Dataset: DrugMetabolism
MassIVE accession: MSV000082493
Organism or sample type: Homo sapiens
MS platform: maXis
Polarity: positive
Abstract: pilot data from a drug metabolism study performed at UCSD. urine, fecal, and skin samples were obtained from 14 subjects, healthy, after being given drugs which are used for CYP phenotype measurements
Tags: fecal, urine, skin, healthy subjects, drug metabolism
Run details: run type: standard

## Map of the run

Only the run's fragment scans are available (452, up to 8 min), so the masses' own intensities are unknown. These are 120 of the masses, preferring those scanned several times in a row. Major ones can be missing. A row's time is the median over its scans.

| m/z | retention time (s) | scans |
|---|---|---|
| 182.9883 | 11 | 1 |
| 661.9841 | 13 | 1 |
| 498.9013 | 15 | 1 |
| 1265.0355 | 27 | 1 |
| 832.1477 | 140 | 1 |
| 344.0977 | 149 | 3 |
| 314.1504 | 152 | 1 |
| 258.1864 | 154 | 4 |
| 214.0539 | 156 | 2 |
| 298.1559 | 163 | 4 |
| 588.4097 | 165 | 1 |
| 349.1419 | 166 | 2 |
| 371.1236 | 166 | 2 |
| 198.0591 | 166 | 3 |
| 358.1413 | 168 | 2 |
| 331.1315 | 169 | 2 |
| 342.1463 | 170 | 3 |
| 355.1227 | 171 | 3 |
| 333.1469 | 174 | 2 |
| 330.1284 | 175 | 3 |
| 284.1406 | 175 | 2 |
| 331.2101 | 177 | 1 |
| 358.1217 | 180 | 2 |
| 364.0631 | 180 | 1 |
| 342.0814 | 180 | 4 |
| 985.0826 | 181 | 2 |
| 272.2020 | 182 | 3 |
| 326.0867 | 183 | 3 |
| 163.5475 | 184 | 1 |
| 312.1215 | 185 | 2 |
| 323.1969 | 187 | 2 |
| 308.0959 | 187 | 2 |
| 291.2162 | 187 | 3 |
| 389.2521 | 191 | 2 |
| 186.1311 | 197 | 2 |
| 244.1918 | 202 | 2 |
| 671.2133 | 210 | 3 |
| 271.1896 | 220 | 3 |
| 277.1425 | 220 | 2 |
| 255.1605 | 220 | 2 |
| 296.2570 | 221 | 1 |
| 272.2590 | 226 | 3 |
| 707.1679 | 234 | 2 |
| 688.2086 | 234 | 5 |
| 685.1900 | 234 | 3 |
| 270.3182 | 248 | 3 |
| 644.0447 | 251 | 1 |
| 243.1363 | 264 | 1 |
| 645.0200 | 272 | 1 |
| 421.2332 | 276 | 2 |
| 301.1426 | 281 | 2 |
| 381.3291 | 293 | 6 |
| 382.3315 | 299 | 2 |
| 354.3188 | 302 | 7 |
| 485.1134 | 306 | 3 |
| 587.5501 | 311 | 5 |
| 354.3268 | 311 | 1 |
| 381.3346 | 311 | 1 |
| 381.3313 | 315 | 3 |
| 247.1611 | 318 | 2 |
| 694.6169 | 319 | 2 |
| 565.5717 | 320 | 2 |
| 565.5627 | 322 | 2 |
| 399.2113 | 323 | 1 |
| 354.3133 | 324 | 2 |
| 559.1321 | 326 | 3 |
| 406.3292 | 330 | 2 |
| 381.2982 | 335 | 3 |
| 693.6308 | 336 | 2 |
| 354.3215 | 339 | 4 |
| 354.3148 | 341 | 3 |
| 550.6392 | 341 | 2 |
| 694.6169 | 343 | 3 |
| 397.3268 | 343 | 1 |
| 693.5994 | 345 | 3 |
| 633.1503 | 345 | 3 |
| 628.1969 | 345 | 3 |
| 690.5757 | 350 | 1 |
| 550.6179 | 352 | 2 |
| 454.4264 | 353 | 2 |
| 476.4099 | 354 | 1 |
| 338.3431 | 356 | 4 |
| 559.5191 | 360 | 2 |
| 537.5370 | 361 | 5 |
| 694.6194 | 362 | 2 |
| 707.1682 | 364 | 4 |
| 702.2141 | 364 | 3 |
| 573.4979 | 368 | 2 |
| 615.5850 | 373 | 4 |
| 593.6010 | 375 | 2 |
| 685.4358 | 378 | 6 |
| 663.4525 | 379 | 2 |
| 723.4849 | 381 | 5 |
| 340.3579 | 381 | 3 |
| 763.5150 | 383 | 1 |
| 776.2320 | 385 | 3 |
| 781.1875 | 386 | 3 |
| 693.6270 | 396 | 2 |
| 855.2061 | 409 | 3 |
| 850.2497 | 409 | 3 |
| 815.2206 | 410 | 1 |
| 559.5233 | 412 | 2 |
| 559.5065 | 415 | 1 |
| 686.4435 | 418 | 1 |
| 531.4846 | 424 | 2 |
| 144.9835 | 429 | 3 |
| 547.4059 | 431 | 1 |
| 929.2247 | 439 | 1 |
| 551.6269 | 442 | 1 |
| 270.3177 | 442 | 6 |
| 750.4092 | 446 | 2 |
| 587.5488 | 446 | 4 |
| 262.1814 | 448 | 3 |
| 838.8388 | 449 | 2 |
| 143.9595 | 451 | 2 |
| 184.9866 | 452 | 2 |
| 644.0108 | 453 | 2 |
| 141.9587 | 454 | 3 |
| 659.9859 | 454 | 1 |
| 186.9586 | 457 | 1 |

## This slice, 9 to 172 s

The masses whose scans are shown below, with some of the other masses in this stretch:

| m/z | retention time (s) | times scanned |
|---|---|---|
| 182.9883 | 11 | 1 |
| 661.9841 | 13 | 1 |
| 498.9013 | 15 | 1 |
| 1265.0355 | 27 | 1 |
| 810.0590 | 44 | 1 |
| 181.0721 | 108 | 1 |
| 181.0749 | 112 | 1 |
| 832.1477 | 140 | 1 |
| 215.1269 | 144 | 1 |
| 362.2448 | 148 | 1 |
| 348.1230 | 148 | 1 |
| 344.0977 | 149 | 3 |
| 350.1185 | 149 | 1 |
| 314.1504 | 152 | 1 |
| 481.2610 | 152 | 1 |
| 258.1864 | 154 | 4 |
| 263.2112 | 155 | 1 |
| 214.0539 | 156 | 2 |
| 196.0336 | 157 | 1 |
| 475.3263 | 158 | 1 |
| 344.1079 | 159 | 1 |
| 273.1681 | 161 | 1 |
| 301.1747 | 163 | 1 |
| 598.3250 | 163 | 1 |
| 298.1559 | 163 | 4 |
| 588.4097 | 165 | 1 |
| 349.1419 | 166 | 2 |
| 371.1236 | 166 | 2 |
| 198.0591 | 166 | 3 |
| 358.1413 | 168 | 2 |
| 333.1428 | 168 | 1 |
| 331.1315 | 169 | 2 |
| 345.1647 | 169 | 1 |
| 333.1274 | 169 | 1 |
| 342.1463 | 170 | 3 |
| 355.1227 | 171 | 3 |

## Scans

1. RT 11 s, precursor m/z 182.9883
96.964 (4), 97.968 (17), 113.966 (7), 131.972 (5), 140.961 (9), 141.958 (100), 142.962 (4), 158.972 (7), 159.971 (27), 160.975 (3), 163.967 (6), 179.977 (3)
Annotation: Likely inorganic or metal-containing ion.

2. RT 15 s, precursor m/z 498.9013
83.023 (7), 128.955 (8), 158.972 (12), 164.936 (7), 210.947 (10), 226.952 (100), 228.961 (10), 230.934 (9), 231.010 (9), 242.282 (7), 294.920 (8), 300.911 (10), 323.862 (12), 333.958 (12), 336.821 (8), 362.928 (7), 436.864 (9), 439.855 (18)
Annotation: Likely salt cluster ion. A better scan would help confirm this.

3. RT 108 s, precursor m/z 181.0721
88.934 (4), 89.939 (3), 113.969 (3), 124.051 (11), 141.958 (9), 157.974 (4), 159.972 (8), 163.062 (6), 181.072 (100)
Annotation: Ion formula C7H9N4O2+; adduct and structure open. A better scan would help confirm this.

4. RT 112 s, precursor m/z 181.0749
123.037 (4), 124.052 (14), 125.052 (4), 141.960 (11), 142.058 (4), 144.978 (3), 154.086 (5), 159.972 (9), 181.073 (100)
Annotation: Likely inorganic or metal-containing ion. A better scan would help confirm this.

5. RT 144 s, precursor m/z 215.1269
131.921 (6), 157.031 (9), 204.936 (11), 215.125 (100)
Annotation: Tentative composition C11H19O4+. This ion alone may not settle the call.

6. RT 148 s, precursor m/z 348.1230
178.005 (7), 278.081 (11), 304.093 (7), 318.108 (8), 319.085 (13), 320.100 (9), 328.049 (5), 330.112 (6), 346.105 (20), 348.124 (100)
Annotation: Tentative composition C21H18NO4+.
Annotated peaks:
  278.081: C17H12NO3+ (C4H6O lost)
  304.093: C19H14NO3+ (C2H4O lost)
  318.108: C20H16NO3+ (CH2O lost)
  330.112: C21H16NO3+ (H2O lost)
  348.124: C21H18NO4+ (precursor)

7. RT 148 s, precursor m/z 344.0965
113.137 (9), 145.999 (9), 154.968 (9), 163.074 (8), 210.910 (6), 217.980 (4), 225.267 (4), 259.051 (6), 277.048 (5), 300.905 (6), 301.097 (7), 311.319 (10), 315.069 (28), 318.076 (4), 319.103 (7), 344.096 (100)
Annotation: Tentative composition C18H16ClFN3O+. A better scan would help confirm this.
Possible structures for C18H15ClFN3O [M+H]+ (probability):
  Cc1ncc(CN)n1-c1ccc(Cl)cc1C(=O)c1ccccc1F 25%
  none of these 75%
Annotated peaks:
  315.069: C17H13ClFN2O+ (CH3N lost)
  318.076: C16H14ClFN3O+ (C2H2 lost)
  344.096: C18H16ClFN3O+ (precursor)

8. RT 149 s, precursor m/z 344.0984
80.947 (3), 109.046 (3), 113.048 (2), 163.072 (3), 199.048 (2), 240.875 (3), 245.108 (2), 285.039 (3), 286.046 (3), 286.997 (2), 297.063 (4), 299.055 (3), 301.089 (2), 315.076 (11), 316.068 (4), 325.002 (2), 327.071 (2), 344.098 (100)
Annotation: Tentative composition C18H16ClFN3O+. A better scan would help confirm this.

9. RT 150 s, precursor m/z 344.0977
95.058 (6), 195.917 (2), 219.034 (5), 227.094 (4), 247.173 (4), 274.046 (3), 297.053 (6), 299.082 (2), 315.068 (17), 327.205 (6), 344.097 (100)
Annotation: Tentative composition C18H16ClFN3O+. A better scan would help confirm this.

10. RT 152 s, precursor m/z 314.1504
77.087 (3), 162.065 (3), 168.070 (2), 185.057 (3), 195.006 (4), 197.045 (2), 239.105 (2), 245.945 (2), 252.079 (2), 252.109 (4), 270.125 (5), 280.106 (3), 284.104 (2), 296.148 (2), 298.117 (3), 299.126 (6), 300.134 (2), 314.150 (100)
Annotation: Tentative composition C17H20N3O3+.
Annotated peaks:
  162.065: C8H8N3O+
  239.105: C16H15O2+ (CH5N3O lost)
  252.109: C15H14N3O+ (C2H6O2 lost)
  270.125: C15H16N3O2+ (C2H4O lost)
  280.106: C16H14N3O2+
  284.104: C15H14N3O3+ (C2H6 lost)
  298.117: C16H16N3O3+ (CH4 lost)
  300.134: C16H18N3O3+ (CH2 lost)
  314.150: C17H20N3O3+ (precursor)

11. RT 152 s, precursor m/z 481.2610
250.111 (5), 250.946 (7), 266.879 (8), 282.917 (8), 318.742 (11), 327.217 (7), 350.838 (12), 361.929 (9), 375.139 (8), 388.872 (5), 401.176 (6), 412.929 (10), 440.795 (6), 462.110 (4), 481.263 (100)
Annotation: Ion formula C20H42NaO11+; adduct and structure open. This ion alone may not settle the call.

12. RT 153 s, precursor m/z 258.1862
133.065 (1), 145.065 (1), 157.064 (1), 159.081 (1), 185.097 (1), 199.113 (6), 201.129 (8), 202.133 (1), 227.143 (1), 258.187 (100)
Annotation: Ion formula C17H24NO+; adduct and structure open.
Annotated peaks:
  133.065: C9H9O+
  145.065: C10H9O+
  157.064: C11H9O+
  199.113: C14H15O+ (C3H9N lost)
  227.143: C16H19O+ (CH5N lost)
  258.187: C17H24NO+ (precursor)

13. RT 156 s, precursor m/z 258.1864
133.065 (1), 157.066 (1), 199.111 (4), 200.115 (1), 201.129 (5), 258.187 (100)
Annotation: Ion formula C17H24NO+; adduct and structure open.
Annotated peaks:
  133.065: C9H9O+
  157.066: C11H9O+
  199.111: C14H15O+ (C3H9N lost)
  258.187: C17H24NO+ (precursor)

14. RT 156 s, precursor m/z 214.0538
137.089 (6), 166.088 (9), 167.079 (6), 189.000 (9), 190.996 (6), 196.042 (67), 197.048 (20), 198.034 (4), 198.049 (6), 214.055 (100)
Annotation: Losses from the precursor: H2O to 196.042. Ranked ion formulas (unconfirmed): C9H12NO3S+, score 0.62. If right, neutral C9H11NO3S, [M+H]+. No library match.

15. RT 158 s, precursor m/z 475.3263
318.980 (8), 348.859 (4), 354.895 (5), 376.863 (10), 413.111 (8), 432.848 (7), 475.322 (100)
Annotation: Ion formula C24H44N4NaO4+; adduct and structure open. This ion alone may not settle the call.

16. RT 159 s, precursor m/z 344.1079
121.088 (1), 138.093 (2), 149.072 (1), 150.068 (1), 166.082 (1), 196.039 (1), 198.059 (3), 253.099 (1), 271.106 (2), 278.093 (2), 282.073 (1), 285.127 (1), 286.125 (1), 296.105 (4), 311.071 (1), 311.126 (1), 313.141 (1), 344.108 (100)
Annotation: Tentative composition C17H18N3O3S+.

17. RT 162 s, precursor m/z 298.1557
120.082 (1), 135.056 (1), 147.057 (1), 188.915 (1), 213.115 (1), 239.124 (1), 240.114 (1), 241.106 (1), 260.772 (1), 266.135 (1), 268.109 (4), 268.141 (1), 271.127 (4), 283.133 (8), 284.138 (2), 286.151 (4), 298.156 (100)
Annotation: Tentative composition C17H20N3O2+. A better scan would help confirm this.
Annotated peaks:
  120.082: C8H10N+
  135.056: C7H7N2O+
  268.109: C15H14N3O2+ (C2H6 lost)
  268.141: C16H18N3O+ (CH2O lost)
  298.156: C17H20N3O2+ (precursor)

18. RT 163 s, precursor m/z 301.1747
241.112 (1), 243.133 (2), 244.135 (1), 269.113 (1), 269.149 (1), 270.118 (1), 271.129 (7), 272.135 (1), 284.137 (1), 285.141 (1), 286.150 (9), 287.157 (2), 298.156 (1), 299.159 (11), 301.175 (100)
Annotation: Ranked ion formulas (unconfirmed): C14H25N2O5+, score 0.39. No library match.

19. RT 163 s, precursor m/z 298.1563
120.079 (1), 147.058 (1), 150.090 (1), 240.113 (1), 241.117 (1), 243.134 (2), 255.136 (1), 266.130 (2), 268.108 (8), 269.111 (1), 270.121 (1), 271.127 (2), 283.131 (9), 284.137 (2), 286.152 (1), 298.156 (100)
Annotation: Ion C17H20N3O2+, likely [M+H]+ of C17H19N3O2; structure open. A better scan would help confirm this.
Annotated peaks:
  120.079: C8H10N+
  150.090: C9H12NO+
  240.113: C14H14N3O+ (C3H6O lost)
  266.130: C16H16N3O+ (CH4O lost)
  268.108: C15H14N3O2+ (C2H6 lost)
  270.121: C15H16N3O2+ (C2H4 lost)
  298.156: C17H20N3O2+ (precursor)

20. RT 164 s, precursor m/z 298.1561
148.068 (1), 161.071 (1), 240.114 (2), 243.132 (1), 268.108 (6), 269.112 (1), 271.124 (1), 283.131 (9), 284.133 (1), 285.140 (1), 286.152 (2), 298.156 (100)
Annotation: Ion C17H20N3O2+, likely [M+H]+ of C17H19N3O2; structure open. A better scan would help confirm this.
Annotated peaks:
  161.071: C9H9N2O+
  268.108: C15H14N3O2+ (C2H6 lost)
  298.156: C17H20N3O2+ (precursor)

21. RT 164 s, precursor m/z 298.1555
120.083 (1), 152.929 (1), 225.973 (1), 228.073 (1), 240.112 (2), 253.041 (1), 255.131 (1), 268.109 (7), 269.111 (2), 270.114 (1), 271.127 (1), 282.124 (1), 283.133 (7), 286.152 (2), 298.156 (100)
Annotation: Ion C17H20N3O2+, likely [M+H]+ of C17H19N3O2; structure open. A better scan would help confirm this.
Annotated peaks:
  228.073: C12H10N3O2+ (C5H10 lost)
  240.112: C14H14N3O+ (C3H6O lost)
  268.109: C15H14N3O2+ (C2H6 lost)
  282.124: C16H16N3O2+ (CH4 lost)
  298.156: C17H20N3O2+ (precursor)

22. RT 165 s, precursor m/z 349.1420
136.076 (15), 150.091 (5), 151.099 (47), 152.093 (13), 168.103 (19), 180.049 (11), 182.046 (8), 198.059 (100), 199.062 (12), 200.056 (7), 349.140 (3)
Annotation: Tentative composition C20H22NaO4+. This ion alone may not settle the call. Some main peaks are unassigned, so the spectrum may be mixed.

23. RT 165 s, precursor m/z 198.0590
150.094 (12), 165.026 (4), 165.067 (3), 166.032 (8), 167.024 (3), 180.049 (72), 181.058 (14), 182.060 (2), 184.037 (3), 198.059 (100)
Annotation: Ion C9H12NO2S+, likely [M+H]+ of C9H11NO2S; structure open. A better scan would help confirm this.
Annotated peaks:
  166.032: C8H8NOS+ (CH4O lost)
  180.049: C9H10NOS+ (H2O lost)
  198.059: C9H12NO2S+ (precursor)

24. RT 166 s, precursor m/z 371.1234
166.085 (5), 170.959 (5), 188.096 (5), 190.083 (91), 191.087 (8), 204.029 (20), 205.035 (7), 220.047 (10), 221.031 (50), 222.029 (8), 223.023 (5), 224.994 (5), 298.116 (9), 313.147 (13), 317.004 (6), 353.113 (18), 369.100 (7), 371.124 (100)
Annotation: Losses from the precursor: H2O to 353.113. Ranked ion formulas (unconfirmed): C12H24N2O9P+, score 0.15. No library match.

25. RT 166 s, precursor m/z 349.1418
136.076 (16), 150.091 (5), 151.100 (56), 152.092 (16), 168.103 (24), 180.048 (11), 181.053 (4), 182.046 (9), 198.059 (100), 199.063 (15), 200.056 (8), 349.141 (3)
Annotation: Tentative composition C20H22NaO4+. This ion alone may not settle the call. Some main peaks are unassigned, so the spectrum may be mixed.

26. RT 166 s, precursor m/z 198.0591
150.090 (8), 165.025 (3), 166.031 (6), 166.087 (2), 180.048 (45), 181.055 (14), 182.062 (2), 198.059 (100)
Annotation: Ion C9H12NO2S+, likely [M+H]+ of C9H11NO2S; structure open.
Annotated peaks:
  150.090: C9H12NO+ (OS lost)
  166.031: C8H8NOS+ (CH4O lost)
  180.048: C9H10NOS+ (H2O lost)
  198.059: C9H12NO2S+ (precursor)

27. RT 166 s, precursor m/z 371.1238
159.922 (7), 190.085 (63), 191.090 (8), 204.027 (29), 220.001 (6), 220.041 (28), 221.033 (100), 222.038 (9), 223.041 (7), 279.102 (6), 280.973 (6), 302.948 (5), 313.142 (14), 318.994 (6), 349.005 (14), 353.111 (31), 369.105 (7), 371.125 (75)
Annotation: Losses from the precursor: H2O to 353.111. Ranked ion formulas (unconfirmed): C19H19N2O6+, score 0.70. If right, neutral C19H18N2O6, [M+H]+. Assuming C19H19N2O6+: fragments: 353.111 C19H17N2O5+, 279.102 C18H15O3+, 204.027 C10H6NO4+, 190.085 C11H12NO2+. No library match.

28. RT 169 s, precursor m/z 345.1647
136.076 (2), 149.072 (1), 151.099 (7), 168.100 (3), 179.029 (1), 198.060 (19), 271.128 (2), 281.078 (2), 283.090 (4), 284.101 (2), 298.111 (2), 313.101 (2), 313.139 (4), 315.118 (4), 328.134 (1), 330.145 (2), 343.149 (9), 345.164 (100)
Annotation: Losses from the precursor: CH4O to 313.139. Ranked ion formulas (unconfirmed): C15H25N2O7+, score 0.18. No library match.

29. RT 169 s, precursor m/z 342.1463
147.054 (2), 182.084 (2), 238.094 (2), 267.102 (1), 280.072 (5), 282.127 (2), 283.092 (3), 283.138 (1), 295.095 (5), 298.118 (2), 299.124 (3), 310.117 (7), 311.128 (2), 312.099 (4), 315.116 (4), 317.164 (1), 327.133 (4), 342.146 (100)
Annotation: Losses from the precursor: CH4O to 310.117. No formula scored well. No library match.

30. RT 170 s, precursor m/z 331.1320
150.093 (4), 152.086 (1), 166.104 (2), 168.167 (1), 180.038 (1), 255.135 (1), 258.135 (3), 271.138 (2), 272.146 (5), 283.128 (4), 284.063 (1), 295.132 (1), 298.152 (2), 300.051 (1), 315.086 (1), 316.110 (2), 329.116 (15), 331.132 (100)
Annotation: Tentative composition C17H20N3O2S+. What was isolated is the M+1 isotope of that ion.

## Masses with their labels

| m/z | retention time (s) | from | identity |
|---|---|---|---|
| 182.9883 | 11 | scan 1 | probably an inorganic or metal-containing ion |
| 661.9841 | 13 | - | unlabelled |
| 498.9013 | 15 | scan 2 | probably a salt cluster ion |
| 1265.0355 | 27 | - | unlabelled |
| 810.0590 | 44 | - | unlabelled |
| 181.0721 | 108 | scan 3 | probably C7H9N4O2+ |
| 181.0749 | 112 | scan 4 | probably an inorganic or metal-containing ion |
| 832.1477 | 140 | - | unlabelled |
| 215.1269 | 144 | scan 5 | tentatively C11H19O4+ |
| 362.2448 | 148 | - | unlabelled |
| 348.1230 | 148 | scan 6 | tentatively C21H18NO4+ |
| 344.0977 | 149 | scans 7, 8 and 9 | tentatively C18H16ClFN3O+ |
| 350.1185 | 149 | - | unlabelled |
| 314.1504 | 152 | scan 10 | tentatively C17H20N3O3+ |
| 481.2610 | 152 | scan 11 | probably C20H42NaO11+ |
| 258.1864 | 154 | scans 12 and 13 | C17H24NO+ |
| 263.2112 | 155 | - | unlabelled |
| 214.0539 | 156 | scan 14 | unlabelled |
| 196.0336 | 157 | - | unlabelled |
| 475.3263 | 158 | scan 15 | probably C24H44N4NaO4+ |
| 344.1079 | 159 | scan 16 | tentatively C17H18N3O3S+ |
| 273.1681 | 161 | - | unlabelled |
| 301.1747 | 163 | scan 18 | unlabelled |
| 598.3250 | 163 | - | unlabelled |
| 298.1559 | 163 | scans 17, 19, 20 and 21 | probably C17H19N3O2 [M+H]+ |
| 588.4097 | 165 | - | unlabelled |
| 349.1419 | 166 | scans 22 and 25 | tentatively C20H22NaO4+ (the spectrum may be mixed) |
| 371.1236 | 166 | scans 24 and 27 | unlabelled |
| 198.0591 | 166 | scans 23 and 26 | probably C9H11NO2S [M+H]+ |
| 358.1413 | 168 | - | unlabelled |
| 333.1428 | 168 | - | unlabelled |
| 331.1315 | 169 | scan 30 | perhaps an isotope peak of C17H20N3O2S+ |
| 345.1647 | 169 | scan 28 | unlabelled |
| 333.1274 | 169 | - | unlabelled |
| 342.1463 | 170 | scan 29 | unlabelled |
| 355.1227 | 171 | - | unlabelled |